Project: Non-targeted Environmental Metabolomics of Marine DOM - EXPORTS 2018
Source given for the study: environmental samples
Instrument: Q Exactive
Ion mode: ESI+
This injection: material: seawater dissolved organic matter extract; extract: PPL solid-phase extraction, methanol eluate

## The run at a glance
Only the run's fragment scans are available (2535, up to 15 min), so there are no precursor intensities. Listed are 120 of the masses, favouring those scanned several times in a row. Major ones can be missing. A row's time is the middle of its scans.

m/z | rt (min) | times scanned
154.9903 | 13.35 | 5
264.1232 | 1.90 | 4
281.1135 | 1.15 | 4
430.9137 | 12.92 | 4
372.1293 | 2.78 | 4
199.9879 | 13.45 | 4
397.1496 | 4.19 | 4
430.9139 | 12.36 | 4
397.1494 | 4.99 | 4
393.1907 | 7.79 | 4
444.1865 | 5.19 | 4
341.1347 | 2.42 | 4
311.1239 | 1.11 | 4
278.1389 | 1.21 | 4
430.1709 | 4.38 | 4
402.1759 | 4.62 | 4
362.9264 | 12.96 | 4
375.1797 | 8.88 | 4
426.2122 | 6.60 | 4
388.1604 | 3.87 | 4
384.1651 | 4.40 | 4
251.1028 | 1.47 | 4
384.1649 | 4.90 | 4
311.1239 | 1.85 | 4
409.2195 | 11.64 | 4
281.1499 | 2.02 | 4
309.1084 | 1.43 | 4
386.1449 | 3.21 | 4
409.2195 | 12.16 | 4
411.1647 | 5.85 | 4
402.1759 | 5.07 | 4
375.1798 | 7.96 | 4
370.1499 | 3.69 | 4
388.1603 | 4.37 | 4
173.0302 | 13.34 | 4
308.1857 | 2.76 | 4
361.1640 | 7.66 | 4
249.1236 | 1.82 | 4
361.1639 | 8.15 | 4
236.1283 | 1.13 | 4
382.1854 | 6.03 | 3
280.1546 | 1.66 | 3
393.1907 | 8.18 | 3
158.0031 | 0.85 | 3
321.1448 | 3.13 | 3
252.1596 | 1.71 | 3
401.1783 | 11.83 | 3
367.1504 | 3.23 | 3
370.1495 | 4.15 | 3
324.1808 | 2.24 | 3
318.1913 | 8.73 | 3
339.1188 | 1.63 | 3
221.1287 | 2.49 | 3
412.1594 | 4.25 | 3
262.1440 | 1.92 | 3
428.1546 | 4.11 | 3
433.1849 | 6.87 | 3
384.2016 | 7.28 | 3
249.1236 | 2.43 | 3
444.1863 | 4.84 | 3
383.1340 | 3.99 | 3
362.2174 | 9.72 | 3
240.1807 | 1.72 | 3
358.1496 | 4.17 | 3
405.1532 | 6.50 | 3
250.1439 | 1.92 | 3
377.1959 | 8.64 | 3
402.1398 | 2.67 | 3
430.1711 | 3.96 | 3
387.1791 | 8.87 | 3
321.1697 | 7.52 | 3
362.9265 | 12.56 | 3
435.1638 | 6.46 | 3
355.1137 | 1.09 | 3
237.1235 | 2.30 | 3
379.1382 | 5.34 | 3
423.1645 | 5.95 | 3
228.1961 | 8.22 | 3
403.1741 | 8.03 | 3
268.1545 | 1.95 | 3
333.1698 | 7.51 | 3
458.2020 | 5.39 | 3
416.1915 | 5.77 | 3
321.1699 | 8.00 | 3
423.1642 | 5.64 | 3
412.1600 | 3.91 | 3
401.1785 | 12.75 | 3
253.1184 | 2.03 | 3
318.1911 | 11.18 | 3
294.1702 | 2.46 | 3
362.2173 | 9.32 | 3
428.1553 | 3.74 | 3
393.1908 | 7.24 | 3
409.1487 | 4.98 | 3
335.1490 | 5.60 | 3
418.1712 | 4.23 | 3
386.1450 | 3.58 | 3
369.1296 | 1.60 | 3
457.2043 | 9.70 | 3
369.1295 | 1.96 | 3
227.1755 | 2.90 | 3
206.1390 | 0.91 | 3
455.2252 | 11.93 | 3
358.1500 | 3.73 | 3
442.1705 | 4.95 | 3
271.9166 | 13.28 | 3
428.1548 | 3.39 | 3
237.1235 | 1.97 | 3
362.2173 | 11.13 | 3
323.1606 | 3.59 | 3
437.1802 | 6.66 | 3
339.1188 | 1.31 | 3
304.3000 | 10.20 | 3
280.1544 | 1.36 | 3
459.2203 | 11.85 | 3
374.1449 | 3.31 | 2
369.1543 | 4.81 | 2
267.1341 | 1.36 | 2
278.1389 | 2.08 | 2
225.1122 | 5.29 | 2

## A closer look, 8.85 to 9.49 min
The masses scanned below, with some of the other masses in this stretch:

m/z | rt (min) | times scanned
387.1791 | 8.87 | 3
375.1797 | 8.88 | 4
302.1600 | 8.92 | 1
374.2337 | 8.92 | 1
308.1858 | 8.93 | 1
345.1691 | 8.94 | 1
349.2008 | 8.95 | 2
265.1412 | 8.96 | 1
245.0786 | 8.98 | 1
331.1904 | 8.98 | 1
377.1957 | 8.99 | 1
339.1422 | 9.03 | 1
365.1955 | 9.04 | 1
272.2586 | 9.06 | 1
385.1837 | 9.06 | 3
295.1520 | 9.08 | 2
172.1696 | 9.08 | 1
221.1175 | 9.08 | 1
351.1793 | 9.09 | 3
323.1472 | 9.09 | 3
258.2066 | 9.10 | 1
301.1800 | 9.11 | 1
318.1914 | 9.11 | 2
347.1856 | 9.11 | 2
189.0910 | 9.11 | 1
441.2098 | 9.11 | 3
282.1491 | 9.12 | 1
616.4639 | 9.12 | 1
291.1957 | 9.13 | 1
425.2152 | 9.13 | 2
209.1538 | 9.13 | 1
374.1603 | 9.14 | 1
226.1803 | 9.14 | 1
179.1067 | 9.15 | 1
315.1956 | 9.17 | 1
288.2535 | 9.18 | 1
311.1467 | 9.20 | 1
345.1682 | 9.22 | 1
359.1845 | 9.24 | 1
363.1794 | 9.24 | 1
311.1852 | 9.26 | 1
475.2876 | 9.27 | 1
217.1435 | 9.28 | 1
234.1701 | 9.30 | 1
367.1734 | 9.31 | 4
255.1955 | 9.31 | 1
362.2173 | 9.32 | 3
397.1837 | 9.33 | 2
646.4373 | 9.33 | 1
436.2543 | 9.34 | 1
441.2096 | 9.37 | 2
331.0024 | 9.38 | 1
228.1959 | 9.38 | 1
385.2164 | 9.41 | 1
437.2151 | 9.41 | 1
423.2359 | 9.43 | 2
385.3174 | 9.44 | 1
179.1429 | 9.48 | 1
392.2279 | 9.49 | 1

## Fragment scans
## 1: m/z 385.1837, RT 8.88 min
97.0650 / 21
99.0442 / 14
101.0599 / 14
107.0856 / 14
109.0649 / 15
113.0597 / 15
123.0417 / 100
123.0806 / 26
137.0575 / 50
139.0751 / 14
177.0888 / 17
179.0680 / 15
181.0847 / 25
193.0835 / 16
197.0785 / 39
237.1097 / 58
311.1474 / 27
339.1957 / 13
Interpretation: Best ion formula, uncertain: C17H30NaO8+. Confidence 0.62.
Assigned peaks: 97.0650 C6H9O+; 99.0442 C5H7O2+; 101.0599 C5H9O2+; 107.0856 C8H11+; 109.0649 C7H9O+; 113.0597 C6H9O2+; 123.0417 C5H8NaO2+; 123.0806 C8H11O+; 137.0575 C6H10NaO2+; 139.0751 C8H11O2+; 177.0888 C9H14NaO2+; 179.0680 C8H12NaO3+; 193.0835 C9H14NaO3+ (C8H16O5 lost); 197.0785 C8H14NaO4+ (C9H16O4 lost); 237.1097 C11H18NaO4+ (C6H12O4 lost); 311.1474 C14H24NaO6+ (C3H6O2 lost)

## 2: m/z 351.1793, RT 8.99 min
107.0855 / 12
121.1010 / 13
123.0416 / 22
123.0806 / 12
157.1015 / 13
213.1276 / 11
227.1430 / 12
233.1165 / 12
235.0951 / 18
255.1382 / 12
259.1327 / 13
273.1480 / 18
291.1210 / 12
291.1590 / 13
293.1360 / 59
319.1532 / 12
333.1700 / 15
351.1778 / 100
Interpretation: Losses from the precursor: CH4O to 319.1532, C2H4O2 to 291.1590. Small ions: 157.1015 C12H13+, 123.0806 C8H11O+, 121.1010 C9H13+, 107.0855 C8H11+. No formula scored well. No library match.

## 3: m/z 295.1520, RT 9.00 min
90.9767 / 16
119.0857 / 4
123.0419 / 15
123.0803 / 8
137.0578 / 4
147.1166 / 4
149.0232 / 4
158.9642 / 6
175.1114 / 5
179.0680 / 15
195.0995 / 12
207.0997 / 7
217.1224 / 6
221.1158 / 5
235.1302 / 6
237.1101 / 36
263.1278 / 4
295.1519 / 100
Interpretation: Best ion formula, uncertain: C14H24NaO5+. Confidence 0.54.
Assigned peaks: 119.0857 C9H11+; 123.0419 C5H8NaO2+ (C9H16O3 lost); 123.0803 C8H11O+ (C6H13NaO4 lost); 137.0578 C6H10NaO2+ (C8H14O3 lost); 147.1166 C11H15+; 175.1114 C12H15O+; 179.0680 C8H12NaO3+ (C6H12O2 lost); 195.0995 C9H16NaO3+ (C5H8O2 lost); 207.0997 C10H16NaO3+ (C4H8O2 lost); 217.1224 C14H17O2+; 221.1158 C11H18NaO3+ (C3H6O2 lost); 235.1302 C12H20NaO3+ (C2H4O2 lost); 237.1101 C11H18NaO4+ (C3H6O lost); 295.1519 C14H24NaO5+ (precursor)

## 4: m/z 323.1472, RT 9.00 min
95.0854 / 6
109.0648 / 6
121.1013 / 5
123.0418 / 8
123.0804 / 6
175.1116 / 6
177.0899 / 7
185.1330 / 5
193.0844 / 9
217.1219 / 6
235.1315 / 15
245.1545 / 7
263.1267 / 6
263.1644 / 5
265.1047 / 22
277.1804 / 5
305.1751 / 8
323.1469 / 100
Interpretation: Likely formula C15H24O6 ([M+Na]+, ion C15H24NaO6+). Confidence 0.86.
Assigned peaks: 95.0854 C7H11+; 109.0648 C7H9O+; 121.1013 C9H13+; 123.0418 C5H8NaO2+; 123.0804 C8H11O+; 175.1116 C12H15O+; 185.1330 C14H17+; 193.0844 C9H14NaO3+ (C6H10O3 lost); 217.1219 C14H17O2+; 235.1315 C12H20NaO3+ (C3H4O3 lost); 265.1047 C12H18NaO5+ (C3H6O lost); 323.1469 C15H24NaO6+ (precursor)

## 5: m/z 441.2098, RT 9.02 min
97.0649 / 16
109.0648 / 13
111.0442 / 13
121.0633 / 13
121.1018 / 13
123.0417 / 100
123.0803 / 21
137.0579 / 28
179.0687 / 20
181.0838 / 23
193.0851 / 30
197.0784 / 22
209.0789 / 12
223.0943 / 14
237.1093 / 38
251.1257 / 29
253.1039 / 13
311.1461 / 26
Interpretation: Likely formula C20H34O9 ([M+Na]+, ion C20H34NaO9+). Confidence 0.83.
Assigned peaks: 97.0649 C6H9O+; 109.0648 C7H9O+; 111.0442 C6H7O2+; 121.0633 C6H10NaO+; 121.1018 C9H13+; 123.0417 C5H8NaO2+; 123.0803 C8H11O+; 137.0579 C6H10NaO2+; 179.0687 C8H12NaO3+; 181.0838 C8H14NaO3+; 193.0851 C11H13O3+; 197.0784 C8H14NaO4+; 209.0789 C9H14NaO4+; 223.0943 C10H16NaO4+; 237.1093 C11H18NaO4+; 251.1257 C12H20NaO4+ (C8H14O5 lost); 253.1039 C11H18NaO5+ (C9H16O4 lost); 311.1461 C14H24NaO6+ (C6H10O3 lost)

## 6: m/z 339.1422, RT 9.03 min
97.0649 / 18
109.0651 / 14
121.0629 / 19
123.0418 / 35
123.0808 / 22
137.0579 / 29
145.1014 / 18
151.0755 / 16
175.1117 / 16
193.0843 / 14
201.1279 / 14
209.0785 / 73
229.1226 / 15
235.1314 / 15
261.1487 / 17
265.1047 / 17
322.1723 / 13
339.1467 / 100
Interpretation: Losses from the precursor: C6H10O4 to 193.0843. Small ions: 151.0755 C9H11O2+, 145.1014 C11H13+, 123.0808 C8H11O+, 109.0651 C7H9O+, 97.0649 C6H9O+. No formula scored well. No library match.

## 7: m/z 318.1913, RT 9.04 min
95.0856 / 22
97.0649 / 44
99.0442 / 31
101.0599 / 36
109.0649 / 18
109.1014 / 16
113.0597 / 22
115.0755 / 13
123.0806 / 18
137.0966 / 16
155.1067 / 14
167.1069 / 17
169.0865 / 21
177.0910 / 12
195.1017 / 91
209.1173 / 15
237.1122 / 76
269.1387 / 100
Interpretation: Likely formula C15H24O6 ([M+NH4]+, ion C15H28NO6+). Confidence 0.84.
Assigned peaks: 95.0856 C7H11+; 97.0649 C6H9O+; 99.0442 C5H7O2+; 101.0599 C5H9O2+; 109.0649 C7H9O+; 109.1014 C8H13+; 113.0597 C6H9O2+; 115.0755 C6H11O2+; 123.0806 C8H11O+ (C7H17NO5 lost); 137.0966 C9H13O+ (C6H15NO5 lost); 155.1067 C9H15O2+ (C6H13NO4 lost); 167.1069 C10H15O2+ (C5H13NO4 lost); 169.0865 C9H13O3+ (C6H15NO3 lost); 209.1173 C12H17O3+; 237.1122 C13H17O4+; 269.1387 C14H21O5+

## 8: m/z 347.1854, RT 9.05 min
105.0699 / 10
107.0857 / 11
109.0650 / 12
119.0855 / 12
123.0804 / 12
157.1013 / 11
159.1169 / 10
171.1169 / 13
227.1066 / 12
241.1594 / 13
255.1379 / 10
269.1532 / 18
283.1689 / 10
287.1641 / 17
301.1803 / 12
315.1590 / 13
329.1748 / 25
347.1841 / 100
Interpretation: Composition C20H27O5+; not identified further. Confidence 0.99.
Assigned peaks: 105.0699 C8H9+; 107.0857 C8H11+; 109.0650 C7H9O+; 119.0855 C9H11+; 123.0804 C8H11O+; 157.1013 C12H13+ (C8H14O5 lost); 159.1169 C12H15+ (C8H12O5 lost); 171.1169 C13H15+ (C7H12O5 lost); 227.1066 C15H15O2+ (C5H12O3 lost); 241.1594 C17H21O+ (C3H6O4 lost); 255.1379 C17H19O2+ (C3H8O3 lost); 269.1532 C18H21O2+ (C2H6O3 lost); 283.1689 C19H23O2+ (CH2O2 + H2O lost); 287.1641 C18H23O3+ (C2H4O2 lost); 301.1803 C19H25O3+ (CH2O2 lost); 315.1590 C19H23O4+ (CH4O lost); 329.1748 C20H25O4+ (H2O lost); 347.1841 C20H27O5+ (precursor)

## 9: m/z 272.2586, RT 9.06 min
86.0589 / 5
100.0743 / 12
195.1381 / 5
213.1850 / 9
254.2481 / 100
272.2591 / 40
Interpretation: Best ion formula, uncertain: C16H34NO2+. This scan alone may not settle the call. Confidence 0.80.
Assigned peaks: 213.1850 C13H25O2+ (C3H9N lost); 254.2481 C16H32NO+ (H2O lost); 272.2591 C16H34NO2+ (precursor)

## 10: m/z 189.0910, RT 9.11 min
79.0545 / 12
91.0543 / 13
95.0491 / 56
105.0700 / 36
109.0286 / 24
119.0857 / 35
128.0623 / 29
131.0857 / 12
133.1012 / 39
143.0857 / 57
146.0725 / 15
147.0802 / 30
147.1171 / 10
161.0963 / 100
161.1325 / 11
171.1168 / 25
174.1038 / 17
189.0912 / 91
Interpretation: Composition C12H13O2+; not identified further. Confidence 1.00.
Assigned peaks: 79.0545 C6H7+ (C6H6O2 lost); 91.0543 C7H7+ (C5H6O2 lost); 95.0491 C6H7O+ (C6H6O lost); 105.0700 C8H9+ (C4H4O2 lost); 109.0286 C6H5O2+ (C6H8 lost); 119.0857 C9H11+ (C3H2O2 lost); 128.0623 C10H8+•; 131.0857 C10H11+ (C2H2O2 lost); 133.1012 C10H13+ (C2O2 lost); 143.0857 C11H11+ (CH2O2 lost); 146.0725 C10H10O+•; 147.0802 C10H11O+ (C2H2O lost); 161.0963 C11H13O+ (CO lost); 189.0912 C12H13O2+ (precursor)

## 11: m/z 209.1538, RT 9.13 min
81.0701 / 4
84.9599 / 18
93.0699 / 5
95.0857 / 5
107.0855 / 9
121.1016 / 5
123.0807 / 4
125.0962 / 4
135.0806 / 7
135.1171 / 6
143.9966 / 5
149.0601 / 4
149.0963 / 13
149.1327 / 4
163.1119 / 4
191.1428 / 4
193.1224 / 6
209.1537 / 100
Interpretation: Composition C13H21O2+; not identified further. Confidence 1.00.
Assigned peaks: 81.0701 C6H9+ (C7H12O2 lost); 93.0699 C7H9+ (C6H12O2 lost); 95.0857 C7H11+ (C6H10O2 lost); 107.0855 C8H11+ (C5H10O2 lost); 121.1016 C9H13+ (C4H8O2 lost); 123.0807 C8H11O+ (C5H10O lost); 125.0962 C8H13O+ (C5H8O lost); 135.0806 C9H11O+ (C4H10O lost); 135.1171 C10H15+ (C3H6O2 lost); 149.0963 C10H13O+ (C3H8O lost); 149.1327 C11H17+ (C2H4O2 lost); 163.1119 C11H15O+ (C2H6O lost); 191.1428 C13H19O+ (H2O lost); 193.1224 C12H17O2+ (CH4 lost); 209.1537 C13H21O2+ (precursor)

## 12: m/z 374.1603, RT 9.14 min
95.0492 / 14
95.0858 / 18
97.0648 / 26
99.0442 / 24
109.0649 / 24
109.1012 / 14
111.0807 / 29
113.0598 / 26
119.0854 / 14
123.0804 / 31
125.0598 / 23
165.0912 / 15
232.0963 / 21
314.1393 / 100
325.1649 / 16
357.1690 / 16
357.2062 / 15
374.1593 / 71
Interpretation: Best ion formula, uncertain: C20H24NO6+. Confidence 0.81.
Assigned peaks: 95.0492 C6H7O+; 95.0858 C7H11+; 97.0648 C6H9O+; 99.0442 C5H7O2+; 109.0649 C7H9O+; 109.1012 C8H13+; 111.0807 C7H11O+; 113.0598 C6H9O2+; 119.0854 C9H11+; 123.0804 C8H11O+; 125.0598 C7H9O2+; 165.0912 C10H13O2+; 232.0963 C13H14NO3+ (C7H10O3 lost); 314.1393 C18H20NO4+ (C2H4O2 lost); 374.1593 C20H24NO6+ (precursor)

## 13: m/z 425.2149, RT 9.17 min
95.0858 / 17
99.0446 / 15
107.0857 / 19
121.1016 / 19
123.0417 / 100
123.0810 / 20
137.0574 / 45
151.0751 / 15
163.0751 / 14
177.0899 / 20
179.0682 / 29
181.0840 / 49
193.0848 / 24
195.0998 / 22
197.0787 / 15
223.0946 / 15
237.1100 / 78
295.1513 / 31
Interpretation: Likely formula C20H34O8 ([M+Na]+, ion C20H34NaO8+). Confidence 0.84.
Assigned peaks: 95.0858 C7H11+; 99.0446 C5H7O2+; 107.0857 C8H11+; 121.1016 C9H13+; 123.0417 C5H8NaO2+; 123.0810 C8H11O+; 137.0574 C6H10NaO2+; 151.0751 C9H11O2+; 163.0751 C10H11O2+; 179.0682 C8H12NaO3+; 181.0840 C8H14NaO3+; 195.0998 C9H16NaO3+; 197.0787 C8H14NaO4+; 223.0946 C10H16NaO4+; 237.1100 C11H18NaO4+ (C9H16O4 lost); 295.1513 C14H24NaO5+ (C6H10O3 lost)

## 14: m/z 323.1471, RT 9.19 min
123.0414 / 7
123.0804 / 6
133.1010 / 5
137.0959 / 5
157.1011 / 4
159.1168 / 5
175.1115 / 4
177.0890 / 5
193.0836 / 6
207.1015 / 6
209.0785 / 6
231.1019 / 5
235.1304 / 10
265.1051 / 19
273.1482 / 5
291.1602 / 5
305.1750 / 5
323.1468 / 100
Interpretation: Best ion formula, uncertain: C15H24NaO6+. Confidence 0.58.
Assigned peaks: 123.0414 C5H8NaO2+; 123.0804 C8H11O+; 133.1010 C10H13+ (C5H11NaO6 lost); 137.0959 C9H13O+ (C6H11NaO5 lost); 157.1011 C12H13+; 159.1168 C12H15+; 175.1115 C12H15O+; 177.0890 C9H14NaO2+ (C6H10O4 lost); 193.0836 C9H14NaO3+ (C6H10O3 lost); 207.1015 C12H15O3+; 209.0785 C9H14NaO4+ (C6H10O2 lost); 231.1019 C14H15O3+; 235.1304 C12H20NaO3+ (C3H4O3 lost); 265.1051 C12H18NaO5+ (C3H6O lost); 323.1468 C15H24NaO6+ (precursor)

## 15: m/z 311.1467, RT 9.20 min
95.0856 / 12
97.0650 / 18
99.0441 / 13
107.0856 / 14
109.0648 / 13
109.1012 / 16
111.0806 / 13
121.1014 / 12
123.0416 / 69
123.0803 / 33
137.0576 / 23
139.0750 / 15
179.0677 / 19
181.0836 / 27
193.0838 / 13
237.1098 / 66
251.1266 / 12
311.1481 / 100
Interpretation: Best ion formula, uncertain: C14H24NaO6+. Confidence 0.77.
Assigned peaks: 95.0856 C7H11+; 97.0650 C6H9O+; 99.0441 C5H7O2+; 107.0856 C8H11+; 109.0648 C7H9O+; 109.1012 C8H13+; 111.0806 C7H11O+; 121.1014 C9H13+ (C5H11NaO6 lost); 123.0416 C5H8NaO2+ (C9H16O4 lost); 123.0803 C8H11O+ (C6H13NaO5 lost); 137.0576 C6H10NaO2+ (C8H14O4 lost); 139.0750 C8H11O2+ (C6H13NaO4 lost); 179.0677 C8H12NaO3+ (C6H12O3 lost); 181.0836 C8H14NaO3+ (C6H10O3 lost); 193.0838 C9H14NaO3+ (C5H10O3 lost); 237.1098 C11H18NaO4+ (C3H6O2 lost); 311.1481 C14H24NaO6+ (precursor)

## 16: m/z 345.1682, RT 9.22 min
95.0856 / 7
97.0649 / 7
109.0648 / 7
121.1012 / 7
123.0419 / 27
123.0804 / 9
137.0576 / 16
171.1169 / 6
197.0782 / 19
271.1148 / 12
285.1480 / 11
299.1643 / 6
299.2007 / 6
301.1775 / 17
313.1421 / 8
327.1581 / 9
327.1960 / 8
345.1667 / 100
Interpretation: Losses from the precursor: H2O to 327.1581, CH4O to 313.1421, CO2 to 301.1775, C2H4O2 to 285.1480. Small ions: 171.1169 C13H15+, 123.0804 C8H11O+, 121.1012 C9H13+, 109.0648 C7H9O+, 97.0649 C6H9O+, 95.0856 C7H11+. No formula scored well. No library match.

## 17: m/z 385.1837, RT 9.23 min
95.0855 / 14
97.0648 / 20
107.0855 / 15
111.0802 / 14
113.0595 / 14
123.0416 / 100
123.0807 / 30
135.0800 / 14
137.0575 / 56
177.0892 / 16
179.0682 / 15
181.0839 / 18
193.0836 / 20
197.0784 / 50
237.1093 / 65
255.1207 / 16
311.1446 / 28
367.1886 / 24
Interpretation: Best ion formula, uncertain: C17H30NaO8+. Confidence 0.62.
Assigned peaks: 95.0855 C7H11+; 97.0648 C6H9O+; 107.0855 C8H11+; 111.0802 C7H11O+; 113.0595 C6H9O2+; 123.0416 C5H8NaO2+; 123.0807 C8H11O+; 135.0800 C9H11O+; 137.0575 C6H10NaO2+; 177.0892 C9H14NaO2+; 179.0682 C8H12NaO3+; 181.0839 C8H14NaO3+; 193.0836 C9H14NaO3+ (C8H16O5 lost); 197.0784 C8H14NaO4+ (C9H16O4 lost); 237.1093 C11H18NaO4+ (C6H12O4 lost); 255.1207 C11H20NaO5+ (C6H10O3 lost)

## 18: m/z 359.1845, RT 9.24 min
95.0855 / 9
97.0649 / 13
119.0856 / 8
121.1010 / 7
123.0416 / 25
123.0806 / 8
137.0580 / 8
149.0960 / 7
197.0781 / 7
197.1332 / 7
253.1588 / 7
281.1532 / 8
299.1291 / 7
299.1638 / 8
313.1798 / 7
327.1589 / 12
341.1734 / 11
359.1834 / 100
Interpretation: Best ion formula, uncertain: C21H27O5+. Possibly formed in the source. Confidence 0.88.
Assigned peaks: 95.0855 C7H11+; 97.0649 C6H9O+; 119.0856 C9H11+; 121.1010 C9H13+; 123.0806 C8H11O+; 149.0960 C10H13O+; 197.1332 C15H17+ (C6H10O5 lost); 253.1588 C18H21O+ (C3H6O4 lost); 281.1532 C19H21O2+ (C2H6O3 lost); 299.1638 C19H23O3+ (C2H4O2 lost); 313.1798 C20H25O3+ (CH2O2 lost); 327.1589 C20H23O4+ (CH4O lost); 359.1834 C21H27O5+ (precursor)

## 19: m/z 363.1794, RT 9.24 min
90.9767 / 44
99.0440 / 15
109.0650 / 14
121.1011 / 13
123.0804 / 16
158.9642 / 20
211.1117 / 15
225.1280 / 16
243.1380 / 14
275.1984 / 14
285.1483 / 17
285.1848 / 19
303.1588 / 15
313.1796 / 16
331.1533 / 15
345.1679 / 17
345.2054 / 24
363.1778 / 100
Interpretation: Losses from the precursor: H2O to 345.1679, CH4O to 331.1533, C2H4O2 to 303.1588. Small ions: 123.0804 C8H11O+, 121.1011 C9H13+, 109.0650 C7H9O+, 99.0440 C5H7O2+. No formula scored well. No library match.

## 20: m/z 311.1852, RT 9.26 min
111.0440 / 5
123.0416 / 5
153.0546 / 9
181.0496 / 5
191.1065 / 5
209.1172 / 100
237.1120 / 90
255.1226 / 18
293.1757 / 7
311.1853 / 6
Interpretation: Likely formula C17H26O5 ([M+H]+, ion C17H27O5+). Confidence 0.83.
Assigned peaks: 111.0440 C6H7O2+; 153.0546 C8H9O3+ (C9H18O2 lost); 181.0496 C9H9O4+ (C8H18O lost); 191.1065 C12H15O2+ (C5H12O3 lost); 209.1172 C12H17O3+ (C5H10O2 lost); 237.1120 C13H17O4+ (C4H10O lost); 255.1226 C13H19O5+ (C4H8 lost); 293.1757 C17H25O4+ (H2O lost); 311.1853 C17H27O5+ (precursor)

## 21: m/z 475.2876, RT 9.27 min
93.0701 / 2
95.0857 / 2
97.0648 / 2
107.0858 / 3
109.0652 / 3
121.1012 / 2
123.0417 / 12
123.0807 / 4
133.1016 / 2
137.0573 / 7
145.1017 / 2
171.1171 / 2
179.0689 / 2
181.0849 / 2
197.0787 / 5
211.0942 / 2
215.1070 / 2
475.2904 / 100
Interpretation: Best ion formula, uncertain: C28H43O4S+. Confidence 0.65. Likely class: Steroids and steroid derivatives.
Ranked candidates for C28H42O4S [M+H]+: Lunacalcipol, C=C1C(=CC=C2CCCC3(C)C(C(C)CC=CS(=O)(=O)C(C)(C)C)=CCC23)CC(O)CC1O: 46%; something else: 54%
Assigned peaks: 93.0701 C7H9+; 95.0857 C7H11+; 97.0648 C6H9O+; 107.0858 C8H11+; 109.0652 C7H9O+; 121.1012 C9H13+; 123.0807 C8H11O+; 133.1016 C10H13+; 145.1017 C11H13+; 171.1171 C13H15+; 215.1070 C14H15O2+; 475.2904 C28H43O4S+ (precursor)

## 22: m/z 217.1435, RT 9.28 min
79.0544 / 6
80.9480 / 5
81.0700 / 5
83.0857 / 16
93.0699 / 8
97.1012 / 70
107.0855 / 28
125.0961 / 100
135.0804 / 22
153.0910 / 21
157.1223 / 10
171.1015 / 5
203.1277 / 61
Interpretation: Likely Dimethyl azelate, COC(=O)CCCCCCCC(=O)OC (C11H20O4, [M+H]+). Confidence 0.71.
Ranked candidates for C11H20O4 [M+H]+: Dimethyl azelate, COC(=O)CCCCCCCC(=O)OC: 71%; 10-Methoxy-10-oxodecanoic acid, COC(=O)CCCCCCCCC(=O)O: 4%; something else: 25%
Assigned peaks: 79.0544 C6H7+; 81.0700 C6H9+ (C5H12O4 lost); 83.0857 C6H11+ (C5H10O4 lost); 93.0699 C7H9+; 97.1012 C7H13+ (C4H8O4 lost); 107.0855 C8H11+; 125.0961 C8H13O+ (C3H8O3 lost); 135.0804 C9H11O+; 153.0910 C9H13O2+; 157.1223 C9H17O2+ (piece *CCCCCCCC(=O)OC); 171.1015 C9H15O3+ (C2H6O lost); 203.1277 C10H19O4+ (CH2 lost)

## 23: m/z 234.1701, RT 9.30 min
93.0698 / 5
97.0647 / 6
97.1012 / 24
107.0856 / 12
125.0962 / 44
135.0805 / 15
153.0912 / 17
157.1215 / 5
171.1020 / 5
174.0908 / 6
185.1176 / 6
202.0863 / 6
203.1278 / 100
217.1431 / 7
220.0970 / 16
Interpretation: Elutes with scan 22, and the two masses fit one molecule, C11H20O4, as [M+H]+ there and [M+NH4]+ here. [M+NH4]+ of C11H20O4; best candidate, uncertain: Dimethyl azelate, COC(=O)CCCCCCCC(=O)OC. Confidence 0.50.
Ranked candidates for C11H20O4 [M+NH4]+: Dimethyl azelate, COC(=O)CCCCCCCC(=O)OC: 50%; 10-Methoxy-10-oxodecanoic acid, COC(=O)CCCCCCCCC(=O)O: 6%; something else: 44%
Assigned peaks: 93.0698 C7H9+; 97.0647 C6H9O+; 97.1012 C7H13+ (C4H11NO4 lost); 107.0856 C8H11+; 125.0962 C8H13O+; 135.0805 C9H11O+; 153.0912 C9H13O2+; 157.1215 C9H17O2+ (C2H7NO2 lost); 171.1020 C9H15O3+; 185.1176 C10H17O3+; 203.1278 C10H19O4+ (CH5N lost); 217.1431 C11H21O4+ (NH3 lost)

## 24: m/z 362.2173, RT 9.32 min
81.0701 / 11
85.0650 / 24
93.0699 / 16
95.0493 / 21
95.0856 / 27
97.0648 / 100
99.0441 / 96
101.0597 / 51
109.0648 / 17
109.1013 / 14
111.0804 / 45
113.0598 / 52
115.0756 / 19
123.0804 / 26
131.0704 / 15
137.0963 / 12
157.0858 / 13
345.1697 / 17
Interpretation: Likely formula C17H28O7 ([M+NH4]+, ion C17H32NO7+). Confidence 0.83.
Assigned peaks: 81.0701 C6H9+; 85.0650 C5H9O+; 93.0699 C7H9+; 95.0493 C6H7O+; 95.0856 C7H11+; 97.0648 C6H9O+; 99.0441 C5H7O2+; 101.0597 C5H9O2+; 109.0648 C7H9O+; 109.1013 C8H13+; 111.0804 C7H11O+; 113.0598 C6H9O2+; 115.0756 C6H11O2+; 123.0804 C8H11O+; 131.0704 C6H11O3+; 137.0963 C9H13O+; 157.0858 C8H13O3+

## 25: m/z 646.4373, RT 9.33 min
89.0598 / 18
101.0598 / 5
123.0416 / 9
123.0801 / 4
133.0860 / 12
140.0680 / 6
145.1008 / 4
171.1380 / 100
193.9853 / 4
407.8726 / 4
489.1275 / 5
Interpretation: [M+NH4]+ of C30H60O13; best candidate, uncertain: CCCCCCCC(=O)OCCOCCOCCOCCOCCOCCOCCOCCOCCOCCOCCO. Confidence 0.70.
Ranked candidates for C30H60O13 [M+NH4]+: CCCCCCCC(=O)OCCOCCOCCOCCOCCOCCOCCOCCOCCOCCOCCO: 70%; CCCCC(CC)C(=O)OCCOCCOCCOCCOCCOCCOCCOCCOCCOCCOCCO: 7%; something else: 23%
Assigned peaks: 89.0598 C4H9O2+; 101.0598 C5H9O2+; 123.0801 C8H11O+; 133.0860 C6H13O3+; 145.1008 C11H13+; 171.1380 C10H19O2+

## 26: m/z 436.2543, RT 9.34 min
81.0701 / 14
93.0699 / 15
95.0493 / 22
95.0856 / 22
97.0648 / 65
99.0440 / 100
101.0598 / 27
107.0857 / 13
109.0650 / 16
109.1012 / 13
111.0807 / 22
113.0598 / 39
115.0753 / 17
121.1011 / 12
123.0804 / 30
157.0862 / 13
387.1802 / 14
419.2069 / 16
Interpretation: Likely formula C20H34O9 ([M+NH4]+, ion C20H38NO9+). Confidence 0.84.
Assigned peaks: 81.0701 C6H9+; 93.0699 C7H9+; 95.0493 C6H7O+; 95.0856 C7H11+; 97.0648 C6H9O+; 99.0440 C5H7O2+; 101.0598 C5H9O2+; 107.0857 C8H11+; 109.0650 C7H9O+; 109.1012 C8H13+; 111.0807 C7H11O+; 113.0598 C6H9O2+; 115.0753 C6H11O2+; 121.1011 C9H13+; 123.0804 C8H11O+; 157.0862 C8H13O3+

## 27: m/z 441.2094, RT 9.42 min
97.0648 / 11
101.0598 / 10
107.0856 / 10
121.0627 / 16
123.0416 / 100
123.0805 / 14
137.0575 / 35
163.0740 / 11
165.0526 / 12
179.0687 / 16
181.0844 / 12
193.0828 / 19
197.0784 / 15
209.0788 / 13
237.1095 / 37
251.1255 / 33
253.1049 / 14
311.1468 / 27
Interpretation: Likely formula C20H34O9 ([M+Na]+, ion C20H34NaO9+). Confidence 0.78.
Assigned peaks: 97.0648 C6H9O+; 101.0598 C5H9O2+; 107.0856 C8H11+; 121.0627 C6H10NaO+; 123.0416 C5H8NaO2+; 123.0805 C8H11O+; 137.0575 C6H10NaO2+; 163.0740 C8H12NaO2+; 165.0526 C7H10NaO3+; 179.0687 C8H12NaO3+; 181.0844 C8H14NaO3+; 193.0828 C9H14NaO3+; 197.0784 C8H14NaO4+; 209.0788 C9H14NaO4+; 237.1095 C11H18NaO4+; 251.1255 C12H20NaO4+ (C8H14O5 lost); 253.1049 C11H18NaO5+ (C9H16O4 lost); 311.1468 C14H24NaO6+ (C6H10O3 lost)

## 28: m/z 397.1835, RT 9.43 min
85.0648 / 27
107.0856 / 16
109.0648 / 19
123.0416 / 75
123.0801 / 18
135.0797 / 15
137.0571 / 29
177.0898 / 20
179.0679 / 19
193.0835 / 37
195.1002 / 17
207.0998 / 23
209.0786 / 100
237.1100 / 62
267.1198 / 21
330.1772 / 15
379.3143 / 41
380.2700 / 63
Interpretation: Likely formula C18H30O8 ([M+Na]+, ion C18H30NaO8+). Confidence 0.81.
Assigned peaks: 85.0648 C5H9O+; 107.0856 C8H11+; 109.0648 C7H9O+; 123.0416 C5H8NaO2+; 123.0801 C8H11O+; 135.0797 C9H11O+; 137.0571 C6H10NaO2+; 179.0679 C8H12NaO3+; 193.0835 C9H14NaO3+; 195.1002 C9H16NaO3+; 207.0998 C10H16NaO3+ (C8H14O5 lost); 209.0786 C9H14NaO4+ (C9H16O4 lost); 237.1100 C11H18NaO4+ (C7H12O4 lost); 267.1198 C12H20NaO5+ (C6H10O3 lost)

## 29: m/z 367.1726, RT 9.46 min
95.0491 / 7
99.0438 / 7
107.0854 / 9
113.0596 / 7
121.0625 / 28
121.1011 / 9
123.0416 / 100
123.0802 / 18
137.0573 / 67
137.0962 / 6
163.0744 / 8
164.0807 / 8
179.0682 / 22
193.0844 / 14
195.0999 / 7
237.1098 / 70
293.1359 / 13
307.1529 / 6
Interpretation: Likely formula C17H28O7 ([M+Na]+, ion C17H28NaO7+). Confidence 0.79.
Assigned peaks: 95.0491 C6H7O+; 99.0438 C5H7O2+; 107.0854 C8H11+; 113.0596 C6H9O2+; 121.0625 C6H10NaO+; 121.1011 C9H13+; 123.0416 C5H8NaO2+; 123.0802 C8H11O+; 137.0573 C6H10NaO2+; 137.0962 C9H13O+; 179.0682 C8H12NaO3+ (C9H16O4 lost); 193.0844 C9H14NaO3+ (C8H14O4 lost); 195.0999 C9H16NaO3+ (C8H12O4 lost); 237.1098 C11H18NaO4+ (C6H10O3 lost); 293.1359 C14H22NaO5+ (C3H6O2 lost)

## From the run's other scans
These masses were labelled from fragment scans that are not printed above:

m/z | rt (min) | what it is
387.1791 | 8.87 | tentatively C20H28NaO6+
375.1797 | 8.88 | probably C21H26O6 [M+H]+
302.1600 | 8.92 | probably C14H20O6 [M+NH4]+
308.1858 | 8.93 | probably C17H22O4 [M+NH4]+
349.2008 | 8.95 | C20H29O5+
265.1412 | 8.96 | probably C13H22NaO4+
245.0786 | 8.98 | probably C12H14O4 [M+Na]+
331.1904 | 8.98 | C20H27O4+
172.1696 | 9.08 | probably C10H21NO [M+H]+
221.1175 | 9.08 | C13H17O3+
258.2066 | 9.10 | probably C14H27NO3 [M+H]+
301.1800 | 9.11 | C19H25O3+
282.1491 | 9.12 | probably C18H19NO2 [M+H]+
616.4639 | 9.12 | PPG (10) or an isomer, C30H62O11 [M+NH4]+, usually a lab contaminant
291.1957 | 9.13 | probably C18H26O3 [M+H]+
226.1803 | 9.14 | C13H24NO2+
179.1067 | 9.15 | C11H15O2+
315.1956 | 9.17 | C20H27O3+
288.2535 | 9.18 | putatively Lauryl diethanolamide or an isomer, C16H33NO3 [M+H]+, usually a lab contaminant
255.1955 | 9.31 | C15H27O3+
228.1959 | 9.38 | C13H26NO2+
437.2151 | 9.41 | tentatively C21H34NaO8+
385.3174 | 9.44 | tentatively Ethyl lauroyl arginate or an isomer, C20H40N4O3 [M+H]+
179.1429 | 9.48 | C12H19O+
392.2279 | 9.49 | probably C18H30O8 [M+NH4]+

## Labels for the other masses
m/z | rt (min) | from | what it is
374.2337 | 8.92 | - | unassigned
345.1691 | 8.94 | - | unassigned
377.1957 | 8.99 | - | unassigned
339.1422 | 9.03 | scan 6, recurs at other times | unassigned (perhaps background, or a peak's tail)
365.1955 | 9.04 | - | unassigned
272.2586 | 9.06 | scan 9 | tentatively C16H34NO2+
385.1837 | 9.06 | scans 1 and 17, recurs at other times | tentatively C17H30NaO8+ (perhaps background, or a peak's tail)
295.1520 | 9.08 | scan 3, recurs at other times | tentatively C14H24NaO5+ (perhaps background, or a peak's tail)
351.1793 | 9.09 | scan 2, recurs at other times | unassigned (perhaps background, or a peak's tail)
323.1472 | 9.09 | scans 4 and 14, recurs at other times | probably C15H24O6 [M+Na]+ (perhaps background, or a peak's tail)
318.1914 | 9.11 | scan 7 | probably C15H24O6 [M+NH4]+
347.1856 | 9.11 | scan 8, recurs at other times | C20H27O5+ (perhaps background, or a peak's tail)
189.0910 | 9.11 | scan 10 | C12H13O2+
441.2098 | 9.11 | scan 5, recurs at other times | probably C20H34O9 [M+Na]+ (perhaps background, or a peak's tail)
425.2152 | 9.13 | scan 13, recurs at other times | probably C20H34O8 [M+Na]+ (perhaps background, or a peak's tail)
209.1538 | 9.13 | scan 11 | C13H21O2+
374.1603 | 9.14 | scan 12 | tentatively C20H24NO6+
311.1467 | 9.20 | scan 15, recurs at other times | tentatively C14H24NaO6+ (perhaps background, or a peak's tail)
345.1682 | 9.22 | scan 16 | unassigned
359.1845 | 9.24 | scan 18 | tentatively C21H27O5+
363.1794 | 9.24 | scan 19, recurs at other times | unassigned (perhaps background, or a peak's tail)
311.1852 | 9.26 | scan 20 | probably C17H26O5 [M+H]+
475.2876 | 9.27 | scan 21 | tentatively C28H43O4S+
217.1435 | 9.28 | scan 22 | likely Dimethyl azelate, C11H20O4 [M+H]+
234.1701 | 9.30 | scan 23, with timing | probably [M+NH4]+ of the molecule that gives 217.1435 (likely Dimethyl azelate)
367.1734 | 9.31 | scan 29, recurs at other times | probably C17H28O7 [M+Na]+ (perhaps background, or a peak's tail)
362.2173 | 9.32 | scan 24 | probably C17H28O7 [M+NH4]+
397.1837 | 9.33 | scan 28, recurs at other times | probably C18H30O8 [M+Na]+ (perhaps background, or a peak's tail)
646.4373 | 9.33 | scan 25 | tentatively CCCCCCCC(=O)OCCOCCOCCOCCOCCOCCOCCOCCOCCOCCOCCO, C30H60O13 [M+NH4]+, usually a lab contaminant
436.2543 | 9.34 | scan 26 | probably C20H34O9 [M+NH4]+
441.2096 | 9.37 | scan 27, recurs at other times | probably C20H34O9 [M+Na]+ (perhaps background, or a peak's tail)
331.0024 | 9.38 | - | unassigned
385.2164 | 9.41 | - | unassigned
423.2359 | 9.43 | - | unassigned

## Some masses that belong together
- At 9.28 min, 2 masses probably come from one molecule, likely Dimethyl azelate (C11H20O4): 217.1435 [M+H]+ and 234.1701 [M+NH4]+.